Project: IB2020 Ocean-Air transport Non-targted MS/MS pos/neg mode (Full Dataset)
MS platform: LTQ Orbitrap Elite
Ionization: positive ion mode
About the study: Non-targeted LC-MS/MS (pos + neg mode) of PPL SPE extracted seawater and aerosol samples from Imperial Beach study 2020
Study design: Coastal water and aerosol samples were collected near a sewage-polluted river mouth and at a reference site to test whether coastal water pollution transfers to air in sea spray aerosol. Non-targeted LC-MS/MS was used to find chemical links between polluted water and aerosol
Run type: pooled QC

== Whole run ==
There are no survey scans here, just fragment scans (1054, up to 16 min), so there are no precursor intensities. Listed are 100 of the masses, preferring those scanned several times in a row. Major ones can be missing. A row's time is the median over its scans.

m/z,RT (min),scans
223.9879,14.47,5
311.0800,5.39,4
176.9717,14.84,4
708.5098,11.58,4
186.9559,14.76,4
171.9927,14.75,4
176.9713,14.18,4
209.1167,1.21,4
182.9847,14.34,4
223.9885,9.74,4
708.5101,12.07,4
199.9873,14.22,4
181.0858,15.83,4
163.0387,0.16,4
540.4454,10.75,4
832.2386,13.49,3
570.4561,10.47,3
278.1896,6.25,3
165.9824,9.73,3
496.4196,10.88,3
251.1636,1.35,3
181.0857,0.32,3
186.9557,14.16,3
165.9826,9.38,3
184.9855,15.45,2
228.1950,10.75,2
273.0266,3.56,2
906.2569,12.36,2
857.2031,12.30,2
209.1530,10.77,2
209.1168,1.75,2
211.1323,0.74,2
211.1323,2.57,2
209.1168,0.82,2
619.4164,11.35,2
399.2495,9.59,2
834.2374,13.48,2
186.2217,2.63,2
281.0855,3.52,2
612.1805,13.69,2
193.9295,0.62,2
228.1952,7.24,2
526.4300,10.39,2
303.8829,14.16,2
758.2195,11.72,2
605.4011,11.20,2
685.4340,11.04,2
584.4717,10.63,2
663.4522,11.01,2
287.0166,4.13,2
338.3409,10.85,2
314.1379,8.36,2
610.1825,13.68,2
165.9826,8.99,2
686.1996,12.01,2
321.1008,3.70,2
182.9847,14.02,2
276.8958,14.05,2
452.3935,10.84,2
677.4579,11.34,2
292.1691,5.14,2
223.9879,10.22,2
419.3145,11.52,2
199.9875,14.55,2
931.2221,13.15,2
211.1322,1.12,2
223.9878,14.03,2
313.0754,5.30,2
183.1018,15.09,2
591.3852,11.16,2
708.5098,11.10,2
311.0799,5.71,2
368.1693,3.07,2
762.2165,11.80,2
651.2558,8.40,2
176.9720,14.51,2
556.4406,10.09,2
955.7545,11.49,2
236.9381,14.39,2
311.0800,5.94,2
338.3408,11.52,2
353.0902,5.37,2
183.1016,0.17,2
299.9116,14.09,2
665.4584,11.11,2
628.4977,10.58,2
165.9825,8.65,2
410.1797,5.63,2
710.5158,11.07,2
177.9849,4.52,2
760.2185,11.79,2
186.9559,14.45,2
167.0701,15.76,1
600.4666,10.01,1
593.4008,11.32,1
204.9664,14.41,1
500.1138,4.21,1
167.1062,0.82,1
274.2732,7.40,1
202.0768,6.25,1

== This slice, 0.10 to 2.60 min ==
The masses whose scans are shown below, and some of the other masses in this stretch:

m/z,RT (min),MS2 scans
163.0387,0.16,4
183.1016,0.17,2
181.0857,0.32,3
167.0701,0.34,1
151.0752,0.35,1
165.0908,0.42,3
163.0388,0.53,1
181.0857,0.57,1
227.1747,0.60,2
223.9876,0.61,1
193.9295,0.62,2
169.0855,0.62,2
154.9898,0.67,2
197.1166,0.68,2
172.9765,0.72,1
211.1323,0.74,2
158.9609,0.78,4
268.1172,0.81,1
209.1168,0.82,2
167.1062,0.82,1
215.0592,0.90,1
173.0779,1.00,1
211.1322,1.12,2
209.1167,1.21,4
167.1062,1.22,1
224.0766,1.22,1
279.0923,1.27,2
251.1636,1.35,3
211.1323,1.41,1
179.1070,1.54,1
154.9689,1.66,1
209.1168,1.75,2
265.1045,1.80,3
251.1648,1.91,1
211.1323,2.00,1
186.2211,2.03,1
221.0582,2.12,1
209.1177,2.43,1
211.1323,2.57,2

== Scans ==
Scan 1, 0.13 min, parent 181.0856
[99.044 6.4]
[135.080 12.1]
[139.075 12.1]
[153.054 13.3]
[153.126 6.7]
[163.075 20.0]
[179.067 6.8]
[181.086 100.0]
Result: Likely formula C10H12O3 ([M+H]+, ion C10H13O3+). Estimated probability 0.87.
Peak assignments: m/z 99.044 C5H7O2+ loss of C5H6O; m/z 135.080 C9H11O+ loss of CH2O2; m/z 139.075 C8H11O2+ loss of C2H2O; m/z 153.054 C8H9O3+ loss of C2H4; m/z 163.075 C10H11O2+ loss of H2O; m/z 181.086 precursor
Possible structures for C10H12O3 [M+H]+ (probability): 1-acetyl-2,4-dimethoxybenzene, COc1ccc(C(C)=O)c(OC)c1: 0.10; COc1cc(C)c(C(C)=O)c(O)c1: 0.04; 1-hydroxyadamantane-2,4-dione, O=C1C2CC3CC1C(=O)C(O)(C3)C2: 0.03; something else: 0.83

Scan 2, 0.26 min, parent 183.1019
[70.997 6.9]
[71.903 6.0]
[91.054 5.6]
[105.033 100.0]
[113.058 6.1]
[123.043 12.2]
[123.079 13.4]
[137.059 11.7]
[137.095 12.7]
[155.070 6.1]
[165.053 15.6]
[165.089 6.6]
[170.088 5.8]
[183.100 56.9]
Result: Likely formula C10H14O3 ([M+H]+, ion C10H15O3+). Estimated probability 0.96.
Peak assignments: m/z 91.054 C7H7+ loss of C3H8O3; m/z 105.033 C7H5O+; m/z 113.058 C6H9O2+ loss of C4H6O; m/z 123.043 C7H7O2+ loss of C3H8O; m/z 123.079 C8H11O+ loss of C2H4O2; m/z 137.059 C8H9O2+ loss of C2H6O; m/z 137.095 C9H13O+ loss of CH2O2; m/z 155.070 C8H11O3+ loss of C2H4; m/z 165.089 C10H13O2+ loss of H2O; m/z 183.100 precursor

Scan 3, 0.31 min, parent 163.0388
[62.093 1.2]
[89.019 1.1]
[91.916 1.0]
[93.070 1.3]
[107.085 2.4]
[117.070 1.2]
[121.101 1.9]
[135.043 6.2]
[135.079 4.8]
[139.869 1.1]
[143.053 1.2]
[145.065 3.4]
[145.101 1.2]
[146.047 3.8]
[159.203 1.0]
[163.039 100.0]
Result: Best ion formula, uncertain: C9H7O3+. The call may need more than this one scan.

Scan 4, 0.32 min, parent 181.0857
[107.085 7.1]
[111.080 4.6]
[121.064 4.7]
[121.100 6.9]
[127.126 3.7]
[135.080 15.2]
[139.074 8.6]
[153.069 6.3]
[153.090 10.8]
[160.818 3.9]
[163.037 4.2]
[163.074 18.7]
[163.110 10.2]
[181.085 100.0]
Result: Likely formula C10H12O3 ([M+H]+, ion C10H13O3+). Estimated probability 0.82.
Peak assignments: m/z 107.085 C8H11+ loss of C2H2O3; m/z 111.080 C7H11O+ loss of C3H2O2; m/z 121.064 C8H9O+ loss of C2H4O2; m/z 135.080 C9H11O+ loss of CH2O2; m/z 139.074 C8H11O2+ loss of C2H2O; m/z 153.090 C9H13O2+ loss of CO; m/z 163.074 C10H11O2+ loss of H2O; m/z 181.085 precursor

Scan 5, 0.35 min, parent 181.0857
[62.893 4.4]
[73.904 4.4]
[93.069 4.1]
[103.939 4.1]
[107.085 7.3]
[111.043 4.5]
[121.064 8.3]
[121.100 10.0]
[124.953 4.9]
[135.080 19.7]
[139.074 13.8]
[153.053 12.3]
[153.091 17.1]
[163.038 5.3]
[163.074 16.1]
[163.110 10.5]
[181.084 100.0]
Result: Likely formula C10H12O3 ([M+H]+, ion C10H13O3+). Estimated probability 0.84.
Peak assignments: m/z 93.069 C7H9+ loss of C3H4O3; m/z 107.085 C8H11+ loss of C2H2O3; m/z 111.043 C6H7O2+ loss of C4H6O; m/z 121.064 C8H9O+ loss of C2H4O2; m/z 135.080 C9H11O+ loss of CH2O2; m/z 139.074 C8H11O2+ loss of C2H2O; m/z 153.053 C8H9O3+ loss of C2H4; m/z 153.091 C9H13O2+ loss of CO; m/z 163.074 C10H11O2+ loss of H2O; m/z 181.084 precursor

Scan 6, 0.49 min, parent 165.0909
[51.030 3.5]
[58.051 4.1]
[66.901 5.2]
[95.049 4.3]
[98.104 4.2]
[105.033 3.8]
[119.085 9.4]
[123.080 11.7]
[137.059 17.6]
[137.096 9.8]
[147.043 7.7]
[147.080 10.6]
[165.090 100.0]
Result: Composition C10H13O2+; not identified further. Estimated probability 1.00.
Peak assignments: m/z 95.049 C6H7O+ loss of C4H6O; m/z 105.033 C7H5O+ loss of C3H8O; m/z 119.085 C9H11+ loss of CH2O2; m/z 123.080 C8H11O+ loss of C2H2O; m/z 137.059 C8H9O2+ loss of C2H4; m/z 137.096 C9H13O+ loss of CO; m/z 147.080 C10H11O+ loss of H2O; m/z 165.090 precursor

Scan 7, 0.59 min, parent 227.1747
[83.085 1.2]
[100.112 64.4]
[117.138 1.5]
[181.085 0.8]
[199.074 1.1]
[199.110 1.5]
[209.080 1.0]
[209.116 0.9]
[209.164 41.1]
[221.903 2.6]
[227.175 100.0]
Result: Composition C12H23N2O2+; not identified further. Estimated probability 1.00.
Peak assignments: m/z 100.112 C6H14N+; m/z 209.164 C12H21N2O+ loss of H2O; m/z 227.175 precursor

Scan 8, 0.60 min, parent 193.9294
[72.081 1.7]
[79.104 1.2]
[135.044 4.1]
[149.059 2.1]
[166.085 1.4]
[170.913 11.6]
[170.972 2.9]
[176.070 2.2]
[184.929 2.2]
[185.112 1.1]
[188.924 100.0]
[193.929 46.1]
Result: Reads as inorganic or metal-containing ion. Estimated probability 0.80.

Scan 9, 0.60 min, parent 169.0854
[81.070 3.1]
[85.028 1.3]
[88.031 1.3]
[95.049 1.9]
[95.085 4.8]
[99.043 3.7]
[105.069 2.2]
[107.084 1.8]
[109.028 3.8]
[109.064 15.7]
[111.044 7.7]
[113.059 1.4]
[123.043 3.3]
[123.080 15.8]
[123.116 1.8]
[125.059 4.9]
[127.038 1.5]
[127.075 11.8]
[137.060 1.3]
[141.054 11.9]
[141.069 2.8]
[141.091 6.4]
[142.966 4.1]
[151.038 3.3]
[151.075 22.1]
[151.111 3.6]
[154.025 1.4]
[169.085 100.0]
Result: Likely formula C9H12O3 ([M+H]+, ion C9H13O3+). Estimated probability 0.82.
Peak assignments: m/z 81.070 C6H9+ loss of C3H4O3; m/z 85.028 C4H5O2+ loss of C5H8O; m/z 95.049 C6H7O+ loss of C3H6O2; m/z 95.085 C7H11+ loss of C2H2O3; m/z 99.043 C5H7O2+ loss of C4H6O; m/z 105.069 C8H9+ loss of CH2O2 + H2O; m/z 107.084 C8H11+ loss of CH2O3; m/z 109.028 C6H5O2+ loss of C3H8O; m/z 109.064 C7H9O+ loss of C2H4O2; m/z 111.044 C6H7O2+ loss of C3H6O; m/z 113.059 C6H9O2+ loss of C3H4O; m/z 123.043 C7H7O2+ loss of C2H6O; m/z 123.080 C8H11O+ loss of CH2O2; m/z 125.059 C7H9O2+ loss of C2H4O; m/z 127.038 C6H7O3+ loss of C3H6; m/z 127.075 C7H11O2+ loss of C2H2O; m/z 137.060 C8H9O2+ loss of CH4O; m/z 141.054 C7H9O3+ loss of C2H4; m/z 141.091 C8H13O2+ loss of CO; m/z 151.075 C9H11O2+ loss of H2O; m/z 169.085 precursor
Possible structures for C9H12O3 [M+H]+ (probability): 3-methyl-2-(3-oxobutyl)-2H-furan-5-one, CC(=O)CCC1OC(=O)C=C1C: 0.13; 3,5-dimethyl-5-(2-oxopropyl)furan-2-one, CC(=O)CC1(C)C=C(C)C(=O)O1: 0.04; 8-oxaspiro[4.5]decane-7,9-dione, O=C1CC2(CCCC2)CC(=O)O1: 0.03; something else: 0.80

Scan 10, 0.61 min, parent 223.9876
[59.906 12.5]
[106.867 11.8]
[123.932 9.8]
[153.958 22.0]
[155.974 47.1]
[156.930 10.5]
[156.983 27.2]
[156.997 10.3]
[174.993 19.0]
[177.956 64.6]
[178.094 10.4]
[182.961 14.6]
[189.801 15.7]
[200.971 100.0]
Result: Reads as inorganic or metal-containing ion. Estimated probability 0.80.

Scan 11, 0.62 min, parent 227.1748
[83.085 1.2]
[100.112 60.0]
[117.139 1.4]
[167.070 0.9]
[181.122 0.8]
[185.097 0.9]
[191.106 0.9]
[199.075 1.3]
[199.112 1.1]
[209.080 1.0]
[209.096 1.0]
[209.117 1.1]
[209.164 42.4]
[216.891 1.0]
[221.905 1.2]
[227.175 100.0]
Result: Composition C12H23N2O2+; not identified further. Estimated probability 1.00.
Peak assignments: m/z 100.112 C6H14N+; m/z 209.164 C12H21N2O+ loss of H2O; m/z 227.175 precursor

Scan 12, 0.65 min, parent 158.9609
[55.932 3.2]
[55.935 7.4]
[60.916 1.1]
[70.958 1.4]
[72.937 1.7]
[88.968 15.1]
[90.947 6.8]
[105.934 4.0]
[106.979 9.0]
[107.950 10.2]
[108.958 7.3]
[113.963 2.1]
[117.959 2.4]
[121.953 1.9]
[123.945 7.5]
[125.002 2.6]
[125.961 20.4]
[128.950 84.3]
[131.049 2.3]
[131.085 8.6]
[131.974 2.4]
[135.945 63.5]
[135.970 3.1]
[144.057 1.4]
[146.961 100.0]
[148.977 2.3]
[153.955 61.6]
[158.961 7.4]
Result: Reads as inorganic or metal-containing ion. Estimated probability 0.80.

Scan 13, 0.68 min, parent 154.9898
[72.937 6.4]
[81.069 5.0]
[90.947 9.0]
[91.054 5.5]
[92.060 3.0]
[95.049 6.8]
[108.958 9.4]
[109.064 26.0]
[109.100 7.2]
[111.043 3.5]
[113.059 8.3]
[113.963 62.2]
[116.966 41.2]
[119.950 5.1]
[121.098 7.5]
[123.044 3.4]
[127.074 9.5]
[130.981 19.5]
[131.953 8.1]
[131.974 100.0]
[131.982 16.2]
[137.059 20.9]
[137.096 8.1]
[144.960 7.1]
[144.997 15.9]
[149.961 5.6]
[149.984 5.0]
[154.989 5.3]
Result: Reads as inorganic or metal-containing ion. Estimated probability 0.80.

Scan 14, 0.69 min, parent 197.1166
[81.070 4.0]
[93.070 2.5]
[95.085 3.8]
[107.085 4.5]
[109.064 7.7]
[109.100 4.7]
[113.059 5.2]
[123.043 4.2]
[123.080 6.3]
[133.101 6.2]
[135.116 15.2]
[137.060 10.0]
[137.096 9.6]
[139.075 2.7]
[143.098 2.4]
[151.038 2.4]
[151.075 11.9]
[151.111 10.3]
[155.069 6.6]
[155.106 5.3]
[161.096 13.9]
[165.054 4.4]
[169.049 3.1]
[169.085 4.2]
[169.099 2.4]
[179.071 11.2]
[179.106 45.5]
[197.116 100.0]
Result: [M+H]+ of C11H16O3; probably Loliolide, CC1(C)CC(O)CC2(C)OC(=O)C=C12 or a near isomer. Estimated probability 0.81. Class: Benzofurans.
Peak assignments: m/z 81.070 C6H9+; m/z 93.070 C7H9+; m/z 95.085 C7H11+; m/z 107.085 C8H11+ loss of C3H6O3; m/z 109.064 C7H9O+ loss of C4H8O2; m/z 109.100 C8H13+ loss of C3H4O3; m/z 113.059 C6H9O2+ loss of C5H8O; m/z 123.043 C7H7O2+ loss of C4H10O; m/z 123.080 C8H11O+ loss of C3H6O2; m/z 133.101 C10H13+ loss of CH2O2 + H2O; m/z 135.116 C10H15+ loss of CH2O3; m/z 137.060 C8H9O2+ loss of C3H8O; m/z 137.096 C9H13O+ loss of C2H4O2; m/z 139.075 C8H11O2+ loss of C3H6O; m/z 151.075 C9H11O2+ loss of C2H6O; m/z 151.111 C10H15O+ loss of CH2O2; m/z 155.069 C8H11O3+ loss of C3H6; m/z 155.106 C9H15O2+ loss of C2H2O; m/z 161.096 C11H13O+ loss of 2 H2O; m/z 169.085 C9H13O3+ loss of C2H4; m/z 179.106 C11H15O2+ loss of H2O; m/z 197.116 precursor
Possible structures for C11H16O3 [M+H]+ (probability): Loliolide, CC1(C)CC(O)CC2(C)OC(=O)C=C12: 0.42; something else: 0.58

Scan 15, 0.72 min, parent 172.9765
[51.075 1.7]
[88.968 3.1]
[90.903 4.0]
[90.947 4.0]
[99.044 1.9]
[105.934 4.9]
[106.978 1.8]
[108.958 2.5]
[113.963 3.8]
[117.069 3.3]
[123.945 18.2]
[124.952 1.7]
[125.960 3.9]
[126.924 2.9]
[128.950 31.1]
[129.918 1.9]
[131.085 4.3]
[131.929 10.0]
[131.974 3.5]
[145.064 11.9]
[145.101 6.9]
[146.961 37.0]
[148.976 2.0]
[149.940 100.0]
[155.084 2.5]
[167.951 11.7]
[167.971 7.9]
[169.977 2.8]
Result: Reads as inorganic or metal-containing ion. Estimated probability 0.80.

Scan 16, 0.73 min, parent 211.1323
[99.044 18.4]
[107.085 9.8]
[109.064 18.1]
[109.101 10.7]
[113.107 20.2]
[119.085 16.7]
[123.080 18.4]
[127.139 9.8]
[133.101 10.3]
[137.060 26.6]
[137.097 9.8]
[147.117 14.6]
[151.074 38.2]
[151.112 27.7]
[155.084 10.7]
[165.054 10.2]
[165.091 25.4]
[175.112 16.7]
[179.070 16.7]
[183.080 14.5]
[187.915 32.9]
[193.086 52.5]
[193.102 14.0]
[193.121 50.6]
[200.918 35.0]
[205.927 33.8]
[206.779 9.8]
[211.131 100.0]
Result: Composition C12H19O3+; not identified further. Estimated probability 0.99.
Peak assignments: m/z 99.044 C5H7O2+; m/z 107.085 C8H11+; m/z 109.064 C7H9O+; m/z 109.101 C8H13+; m/z 119.085 C9H11+ loss of C3H8O3; m/z 123.080 C8H11O+ loss of C4H8O2; m/z 133.101 C10H13+ loss of C2H6O3; m/z 137.060 C8H9O2+ loss of C4H10O; m/z 147.117 C11H15+ loss of CH2O2 + H2O; m/z 151.074 C9H11O2+ loss of C3H8O; m/z 151.112 C10H15O+ loss of C2H4O2; m/z 165.091 C10H13O2+ loss of C2H6O; m/z 175.112 C12H15O+ loss of 2 H2O; m/z 193.121 C12H17O2+ loss of H2O; m/z 211.131 precursor

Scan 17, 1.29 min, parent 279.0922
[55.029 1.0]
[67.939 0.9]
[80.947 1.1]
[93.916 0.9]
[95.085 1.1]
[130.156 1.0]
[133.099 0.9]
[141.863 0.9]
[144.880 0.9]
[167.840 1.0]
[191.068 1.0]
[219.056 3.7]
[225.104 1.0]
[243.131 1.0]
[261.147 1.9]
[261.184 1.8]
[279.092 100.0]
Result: Small ions: 95.085 C7H11+, 55.029 C2H3N2+. No confident formula. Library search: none.

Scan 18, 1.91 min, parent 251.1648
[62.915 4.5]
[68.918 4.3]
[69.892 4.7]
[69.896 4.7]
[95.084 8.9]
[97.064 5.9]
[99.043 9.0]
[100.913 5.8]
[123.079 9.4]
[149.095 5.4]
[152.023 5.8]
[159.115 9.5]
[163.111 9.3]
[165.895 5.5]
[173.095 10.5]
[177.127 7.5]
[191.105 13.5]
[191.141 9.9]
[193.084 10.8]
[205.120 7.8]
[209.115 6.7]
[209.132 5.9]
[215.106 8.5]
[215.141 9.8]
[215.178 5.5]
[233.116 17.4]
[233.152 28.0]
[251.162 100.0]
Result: Likely formula C15H22O3 ([M+H]+, ion C15H23O3+). Estimated probability 0.82.
Peak assignments: m/z 95.084 C7H11+; m/z 97.064 C6H9O+; m/z 99.043 C5H7O2+; m/z 123.079 C8H11O+; m/z 149.095 C10H13O+; m/z 159.115 C12H15+ loss of C3H8O3; m/z 163.111 C11H15O+ loss of C4H8O2; m/z 173.095 C12H13O+; m/z 177.127 C12H17O+ loss of C3H6O2; m/z 191.105 C12H15O2+ loss of C3H8O; m/z 191.141 C13H19O+ loss of C2H4O2; m/z 193.084 C11H13O3+ loss of C4H10; m/z 209.115 C12H17O3+ loss of C3H6; m/z 215.141 C15H19O+ loss of 2 H2O; m/z 233.152 C15H21O2+ loss of H2O; m/z 251.162 precursor

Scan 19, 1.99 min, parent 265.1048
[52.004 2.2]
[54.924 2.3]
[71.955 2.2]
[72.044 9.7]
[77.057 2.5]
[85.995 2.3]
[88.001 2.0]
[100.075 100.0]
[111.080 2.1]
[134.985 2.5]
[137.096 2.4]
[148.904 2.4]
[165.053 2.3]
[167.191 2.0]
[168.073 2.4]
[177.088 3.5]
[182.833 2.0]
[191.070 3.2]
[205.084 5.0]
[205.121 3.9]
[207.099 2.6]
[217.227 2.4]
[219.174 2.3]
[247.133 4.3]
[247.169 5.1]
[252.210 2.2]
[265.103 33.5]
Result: Best ion formula, uncertain: C12H18NaO5+. This ion alone may not settle the call.

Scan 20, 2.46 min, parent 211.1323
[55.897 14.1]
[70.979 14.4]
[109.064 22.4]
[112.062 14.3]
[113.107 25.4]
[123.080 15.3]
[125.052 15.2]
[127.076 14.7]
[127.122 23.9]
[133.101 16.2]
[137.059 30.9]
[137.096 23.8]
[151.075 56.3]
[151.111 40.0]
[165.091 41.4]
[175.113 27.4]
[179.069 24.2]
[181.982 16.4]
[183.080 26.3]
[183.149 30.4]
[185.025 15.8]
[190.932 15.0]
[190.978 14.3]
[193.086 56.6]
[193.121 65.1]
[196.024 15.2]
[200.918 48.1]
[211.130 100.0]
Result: Likely formula C12H18O3 ([M+H]+, ion C12H19O3+).

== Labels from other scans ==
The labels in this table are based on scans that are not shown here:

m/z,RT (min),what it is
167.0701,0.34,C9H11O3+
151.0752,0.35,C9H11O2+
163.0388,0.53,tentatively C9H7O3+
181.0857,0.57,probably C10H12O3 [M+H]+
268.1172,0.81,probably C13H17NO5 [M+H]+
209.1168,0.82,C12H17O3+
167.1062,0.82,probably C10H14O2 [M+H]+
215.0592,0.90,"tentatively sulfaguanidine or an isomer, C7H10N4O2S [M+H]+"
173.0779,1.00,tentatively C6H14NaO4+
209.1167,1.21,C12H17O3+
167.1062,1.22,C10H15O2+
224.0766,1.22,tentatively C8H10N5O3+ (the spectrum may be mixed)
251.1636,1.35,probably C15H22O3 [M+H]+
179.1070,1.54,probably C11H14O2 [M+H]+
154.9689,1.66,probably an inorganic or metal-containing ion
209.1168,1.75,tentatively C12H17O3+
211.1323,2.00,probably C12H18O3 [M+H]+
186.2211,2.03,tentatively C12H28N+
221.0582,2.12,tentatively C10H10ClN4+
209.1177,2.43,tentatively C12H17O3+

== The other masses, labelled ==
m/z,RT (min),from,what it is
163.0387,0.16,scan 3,tentatively C9H7O3+
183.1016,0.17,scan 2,probably C10H14O3 [M+H]+
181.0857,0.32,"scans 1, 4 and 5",probably C10H12O3 [M+H]+
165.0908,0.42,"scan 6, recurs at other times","C10H13O2+ (perhaps background, or a peak's tail)"
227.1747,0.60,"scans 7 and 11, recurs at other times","C12H23N2O2+ (perhaps background, or a peak's tail)"
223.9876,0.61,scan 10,probably an inorganic or metal-containing ion
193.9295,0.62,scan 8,probably an inorganic or metal-containing ion
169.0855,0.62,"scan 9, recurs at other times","probably C9H12O3 [M+H]+ (perhaps background, or a peak's tail)"
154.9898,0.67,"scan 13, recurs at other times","probably an inorganic or metal-containing ion (perhaps background, or a peak's tail)"
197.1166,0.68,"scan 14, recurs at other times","likely Loliolide or an isomer, C11H16O3 [M+H]+ (perhaps background, or a peak's tail)"
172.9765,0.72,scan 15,probably an inorganic or metal-containing ion
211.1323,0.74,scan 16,C12H19O3+
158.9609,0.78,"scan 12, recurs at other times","probably an inorganic or metal-containing ion (perhaps background, or a peak's tail)"
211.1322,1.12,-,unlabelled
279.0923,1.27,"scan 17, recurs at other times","unlabelled (perhaps background, or a peak's tail)"
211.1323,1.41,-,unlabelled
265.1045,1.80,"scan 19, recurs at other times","tentatively C12H18NaO5+ (perhaps background, or a peak's tail)"
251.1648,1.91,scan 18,probably C15H22O3 [M+H]+
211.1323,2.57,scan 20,probably C12H18O3 [M+H]+